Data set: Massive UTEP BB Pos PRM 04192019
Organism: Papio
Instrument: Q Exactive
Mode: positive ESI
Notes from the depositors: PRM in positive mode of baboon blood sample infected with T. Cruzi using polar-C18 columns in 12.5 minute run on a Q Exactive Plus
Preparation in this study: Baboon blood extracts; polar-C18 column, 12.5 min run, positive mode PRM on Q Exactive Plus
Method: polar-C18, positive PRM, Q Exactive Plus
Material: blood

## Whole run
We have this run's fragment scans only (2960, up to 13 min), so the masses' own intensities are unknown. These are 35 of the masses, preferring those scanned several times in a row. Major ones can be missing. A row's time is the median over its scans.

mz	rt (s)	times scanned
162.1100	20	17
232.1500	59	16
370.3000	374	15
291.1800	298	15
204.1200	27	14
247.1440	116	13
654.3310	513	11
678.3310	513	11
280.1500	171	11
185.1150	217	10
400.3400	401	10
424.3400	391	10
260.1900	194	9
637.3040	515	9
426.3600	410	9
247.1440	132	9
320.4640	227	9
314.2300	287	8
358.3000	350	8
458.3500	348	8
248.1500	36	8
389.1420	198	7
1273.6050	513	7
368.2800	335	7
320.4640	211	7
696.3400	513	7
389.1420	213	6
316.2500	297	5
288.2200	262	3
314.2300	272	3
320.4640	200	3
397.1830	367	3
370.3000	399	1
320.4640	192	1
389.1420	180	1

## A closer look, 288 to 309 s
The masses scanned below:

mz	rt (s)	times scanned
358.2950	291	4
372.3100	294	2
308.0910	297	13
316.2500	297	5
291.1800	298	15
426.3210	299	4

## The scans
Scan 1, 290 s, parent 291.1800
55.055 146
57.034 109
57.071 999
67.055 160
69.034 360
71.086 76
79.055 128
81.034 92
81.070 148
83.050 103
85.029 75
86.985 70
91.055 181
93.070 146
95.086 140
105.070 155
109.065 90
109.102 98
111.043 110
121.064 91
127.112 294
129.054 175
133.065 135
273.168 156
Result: Likely formula C14H26O6 ([M+H]+, ion C14H27O6+).
Peak assignments: 55.055 = C4H7+ | 57.034 = C3H5O+ | 57.071 = C4H9+ | 67.055 = C5H7+ | 69.034 = C4H5O+ | 71.086 = C5H11+ | 79.055 = C6H7+ | 81.034 = C5H5O+ | 81.070 = C6H9+ | 83.050 = C5H7O+ | 85.029 = C4H5O2+ | 91.055 = C7H7+ | 93.070 = C7H9+ | 95.086 = C7H11+ | 105.070 = C8H9+ | 109.065 = C7H9O+ | 109.102 = C8H13+ | 111.043 = C6H7O2+ | 121.064 = C8H9O+ | 127.112 = C8H15O+ | 129.054 = C6H9O3+ | 133.065 = C9H9O+ | 273.168 = C14H25O5+ (loss of H2O)

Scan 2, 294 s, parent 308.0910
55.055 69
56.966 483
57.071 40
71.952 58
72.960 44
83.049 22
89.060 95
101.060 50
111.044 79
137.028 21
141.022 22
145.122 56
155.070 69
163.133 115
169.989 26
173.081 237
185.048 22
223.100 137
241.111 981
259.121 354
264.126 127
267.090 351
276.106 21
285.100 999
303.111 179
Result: Likely metal adduct ion.

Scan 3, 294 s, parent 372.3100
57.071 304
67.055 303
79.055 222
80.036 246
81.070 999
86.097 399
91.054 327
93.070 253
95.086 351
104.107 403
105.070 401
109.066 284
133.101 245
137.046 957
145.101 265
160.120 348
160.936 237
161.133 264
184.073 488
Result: Small ions: 161.133 C12H17+, 133.101 C10H13+, 104.107 C5H14NO+, 95.086 C7H11+, 93.070 C7H9+, 91.054 C7H7+, 86.097 C5H12N+, 81.070 C6H9+, 79.055 C6H7+, 67.055 C5H7+, 57.071 C4H9+. No confident formula. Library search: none.

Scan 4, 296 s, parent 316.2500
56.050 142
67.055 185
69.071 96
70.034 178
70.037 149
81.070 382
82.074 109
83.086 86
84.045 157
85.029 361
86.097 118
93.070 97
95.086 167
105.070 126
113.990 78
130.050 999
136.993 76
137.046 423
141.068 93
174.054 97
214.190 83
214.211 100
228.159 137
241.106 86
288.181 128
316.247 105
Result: Tentative composition C17H34NO4+.
Peak assignments: 56.050 = C3H6N+ | 67.055 = C5H7+ | 69.071 = C5H9+ | 81.070 = C6H9+ | 83.086 = C6H11+ | 84.045 = C4H6NO+ | 85.029 = C4H5O2+ | 86.097 = C5H12N+ | 93.070 = C7H9+ | 95.086 = C7H11+ | 105.070 = C8H9+ | 130.050 = C5H8NO3+ | 228.159 = C12H22NO3+ (loss of C5H12O) | 316.247 = C17H34NO4+ precursor

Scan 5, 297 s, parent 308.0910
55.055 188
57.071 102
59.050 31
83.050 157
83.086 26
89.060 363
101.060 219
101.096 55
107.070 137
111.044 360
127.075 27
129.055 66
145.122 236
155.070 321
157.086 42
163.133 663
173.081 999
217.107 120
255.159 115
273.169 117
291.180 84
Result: Small ions: 107.070 C4H11O3+, 89.060 C4H9O2+, 57.071 C4H9+, 55.055 C4H7+. Ranked ion formulas (unconfirmed): C10H18N3O6S+, score 0.15. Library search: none.

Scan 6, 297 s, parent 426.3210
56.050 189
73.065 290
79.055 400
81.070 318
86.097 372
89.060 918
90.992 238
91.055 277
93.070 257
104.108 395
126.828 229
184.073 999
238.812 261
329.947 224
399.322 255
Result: Small ions: 104.108 C5H14NO+, 93.070 C7H9+, 91.055 C7H7+, 89.060 C4H9O2+, 86.097 C5H12N+, 81.070 C6H9+, 79.055 C6H7+, 56.050 C3H6N+. No confident formula. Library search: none.

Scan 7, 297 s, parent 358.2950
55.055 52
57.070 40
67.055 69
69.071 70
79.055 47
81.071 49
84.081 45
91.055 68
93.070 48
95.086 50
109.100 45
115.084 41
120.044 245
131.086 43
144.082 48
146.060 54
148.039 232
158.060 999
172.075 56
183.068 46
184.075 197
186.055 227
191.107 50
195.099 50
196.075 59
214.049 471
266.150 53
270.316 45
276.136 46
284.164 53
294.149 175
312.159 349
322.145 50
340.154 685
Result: Tentative composition C20H40NO4+. A better scan would help confirm this.

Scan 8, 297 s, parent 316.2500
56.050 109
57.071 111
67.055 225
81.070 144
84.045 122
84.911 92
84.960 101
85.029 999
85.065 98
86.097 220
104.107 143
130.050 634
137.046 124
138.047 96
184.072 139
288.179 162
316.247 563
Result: Tentative composition C17H34NO4+.
Peak assignments: 56.050 = C3H6N+ | 57.071 = C4H9+ | 67.055 = C5H7+ | 81.070 = C6H9+ | 84.045 = C4H6NO+ | 85.029 = C4H5O2+ | 85.065 = C5H9O+ | 86.097 = C5H12N+ | 104.107 = C5H14NO+ | 130.050 = C5H8NO3+ | 316.247 = C17H34NO4+ precursor

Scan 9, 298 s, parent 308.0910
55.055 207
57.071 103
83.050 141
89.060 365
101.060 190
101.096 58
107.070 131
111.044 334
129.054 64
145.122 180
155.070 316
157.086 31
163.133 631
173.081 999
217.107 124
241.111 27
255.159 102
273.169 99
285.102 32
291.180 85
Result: Small ions: 107.070 C4H11O3+, 89.060 C4H9O2+, 57.071 C4H9+, 55.055 C4H7+. Ranked ion formulas (unconfirmed): C10H18N3O6S+, score 0.18. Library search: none.

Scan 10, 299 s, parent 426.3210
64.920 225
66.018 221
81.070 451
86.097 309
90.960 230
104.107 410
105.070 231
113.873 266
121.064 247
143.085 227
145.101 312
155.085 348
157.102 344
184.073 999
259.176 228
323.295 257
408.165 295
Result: Small ions: 157.102 C12H13+, 104.107 C5H14NO+, 86.097 C5H12N+, 81.070 C6H9+. No confident formula. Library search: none.

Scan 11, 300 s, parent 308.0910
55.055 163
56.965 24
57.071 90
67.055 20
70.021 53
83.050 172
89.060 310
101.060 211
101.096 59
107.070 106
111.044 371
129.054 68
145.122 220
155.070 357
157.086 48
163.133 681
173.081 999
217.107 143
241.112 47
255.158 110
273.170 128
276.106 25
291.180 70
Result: Small ions: 107.070 C4H11O3+, 89.060 C4H9O2+, 57.071 C4H9+, 55.055 C4H7+. Ranked ion formulas (unconfirmed): C10H18N3O6S+, score 0.16. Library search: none.

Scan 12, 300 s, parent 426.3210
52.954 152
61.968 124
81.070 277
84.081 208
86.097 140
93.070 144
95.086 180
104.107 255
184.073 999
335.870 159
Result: Small ions: 104.107 C5H14NO+, 95.086 C7H11+, 93.070 C7H9+, 86.097 C5H12N+, 84.081 C5H10N+, 81.070 C6H9+. No confident formula. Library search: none.

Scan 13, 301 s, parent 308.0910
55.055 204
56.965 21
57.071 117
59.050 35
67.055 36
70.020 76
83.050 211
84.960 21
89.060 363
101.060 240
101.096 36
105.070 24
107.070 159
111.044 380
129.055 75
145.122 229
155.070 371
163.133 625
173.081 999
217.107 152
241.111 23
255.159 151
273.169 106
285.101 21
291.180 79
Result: Small ions: 107.070 C4H11O3+, 89.060 C4H9O2+, 57.071 C4H9+, 55.055 C4H7+. Ranked ion formulas (unconfirmed): C10H18N3O6S+, score 0.18. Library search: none.

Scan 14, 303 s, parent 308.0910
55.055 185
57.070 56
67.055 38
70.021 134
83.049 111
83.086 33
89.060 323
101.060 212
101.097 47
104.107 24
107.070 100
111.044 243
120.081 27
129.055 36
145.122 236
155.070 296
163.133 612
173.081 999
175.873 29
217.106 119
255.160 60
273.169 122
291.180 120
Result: Small ions: 107.070 C4H11O3+, 89.060 C4H9O2+, 57.070 C4H9+, 55.055 C4H7+. Ranked ion formulas (unconfirmed): C10H18N3O6S+, score 0.14. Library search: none.

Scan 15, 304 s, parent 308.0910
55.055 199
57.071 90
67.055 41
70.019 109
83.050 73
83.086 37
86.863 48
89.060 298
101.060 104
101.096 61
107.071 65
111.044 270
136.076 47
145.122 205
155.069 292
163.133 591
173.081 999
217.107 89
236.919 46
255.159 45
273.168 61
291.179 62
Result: Small ions: 107.071 C4H11O3+, 89.060 C4H9O2+, 57.071 C4H9+, 55.055 C4H7+. Ranked ion formulas (unconfirmed): C10H18N3O6S+, score 0.12. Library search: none.

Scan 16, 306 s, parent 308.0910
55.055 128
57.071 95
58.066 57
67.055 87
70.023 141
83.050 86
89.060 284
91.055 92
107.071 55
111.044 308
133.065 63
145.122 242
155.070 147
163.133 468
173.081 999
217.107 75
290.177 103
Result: Small ions: 107.071 C4H11O3+, 91.055 C7H7+, 89.060 C4H9O2+, 67.055 C5H7+, 58.066 C3H8N+, 57.071 C4H9+, 55.055 C4H7+. Ranked ion formulas (unconfirmed): C10H18N3O6S+, score 0.21. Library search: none.

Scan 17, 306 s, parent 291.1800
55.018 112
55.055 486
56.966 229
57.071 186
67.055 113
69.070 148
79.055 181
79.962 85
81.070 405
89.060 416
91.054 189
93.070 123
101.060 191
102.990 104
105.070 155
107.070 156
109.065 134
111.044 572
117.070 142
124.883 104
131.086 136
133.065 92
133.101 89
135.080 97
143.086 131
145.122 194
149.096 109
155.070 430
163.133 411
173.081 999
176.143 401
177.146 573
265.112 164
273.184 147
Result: Tentatively 6-[2-(2-butoxyethoxy)ethoxy]-6-oxohexanoic acid, CCCCOCCOCCOC(=O)CCCCC(=O)O or a related isomer (C14H26O6, [M+H]+).
Chance of each structure for C14H26O6 [M+H]+: 6-[2-(2-butoxyethoxy)ethoxy]-6-oxohexanoic acid, CCCCOCCOCCOC(=O)CCCCC(=O)O, p=43% | other, p=57%
Peak assignments: 55.018 = C3H3O+ | 55.055 = C4H7+ | 57.071 = C4H9+ | 67.055 = C5H7+ | 69.070 = C5H9+ | 79.055 = C6H7+ | 81.070 = C6H9+ | 89.060 = C4H9O2+ | 91.054 = C7H7+ | 93.070 = C7H9+ | 101.060 = C5H9O2+ | 105.070 = C8H9+ | 107.070 = C4H11O3+ | 109.065 = C7H9O+ | 111.044 = C6H7O2+ | 117.070 = C9H9+ | 131.086 = C10H11+ | 133.065 = C9H9O+ | 133.101 = C10H13+ | 135.080 = C9H11O+ | 143.086 = C11H11+ | 145.122 = C8H17O2+ | 149.096 = C10H13O+ | 155.070 = C8H11O3+ | 163.133 = C8H19O3+ | 173.081 = C8H13O4+

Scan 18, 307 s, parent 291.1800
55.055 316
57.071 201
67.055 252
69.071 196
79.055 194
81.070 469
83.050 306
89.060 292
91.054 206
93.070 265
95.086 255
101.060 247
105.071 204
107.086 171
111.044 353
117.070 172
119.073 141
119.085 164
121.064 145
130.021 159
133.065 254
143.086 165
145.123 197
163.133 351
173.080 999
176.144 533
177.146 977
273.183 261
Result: Tentatively 6-[2-(2-butoxyethoxy)ethoxy]-6-oxohexanoic acid, CCCCOCCOCCOC(=O)CCCCC(=O)O or a related isomer (C14H26O6, [M+H]+).
Chance of each structure for C14H26O6 [M+H]+: 6-[2-(2-butoxyethoxy)ethoxy]-6-oxohexanoic acid, CCCCOCCOCCOC(=O)CCCCC(=O)O, p=43% | other, p=57%
Peak assignments: 55.055 = C4H7+ | 57.071 = C4H9+ | 67.055 = C5H7+ | 69.071 = C5H9+ | 79.055 = C6H7+ | 81.070 = C6H9+ | 83.050 = C5H7O+ | 89.060 = C4H9O2+ | 91.054 = C7H7+ | 93.070 = C7H9+ | 95.086 = C7H11+ | 101.060 = C5H9O2+ | 105.071 = C8H9+ | 107.086 = C8H11+ | 111.044 = C6H7O2+ | 117.070 = C9H9+ | 119.085 = C9H11+ | 121.064 = C8H9O+ | 133.065 = C9H9O+ | 143.086 = C11H11+ | 145.123 = C8H17O2+ | 163.133 = C8H19O3+ | 173.080 = C8H13O4+

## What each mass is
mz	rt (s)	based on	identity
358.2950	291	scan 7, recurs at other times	tentatively C20H40NO4+ (perhaps background, or a peak's tail)
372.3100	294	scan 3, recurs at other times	unassigned (perhaps background, or a peak's tail)
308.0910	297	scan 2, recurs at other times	probably a metal adduct ion (perhaps background, or a peak's tail)
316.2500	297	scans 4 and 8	tentatively C17H34NO4+
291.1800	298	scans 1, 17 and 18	tentatively 6-[2-(2-butoxyethoxy)ethoxy]-6-oxohexanoic acid or an isomer, C14H26O6 [M+H]+, usually a lab contaminant
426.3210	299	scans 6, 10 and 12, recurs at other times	unassigned (perhaps background, or a peak's tail)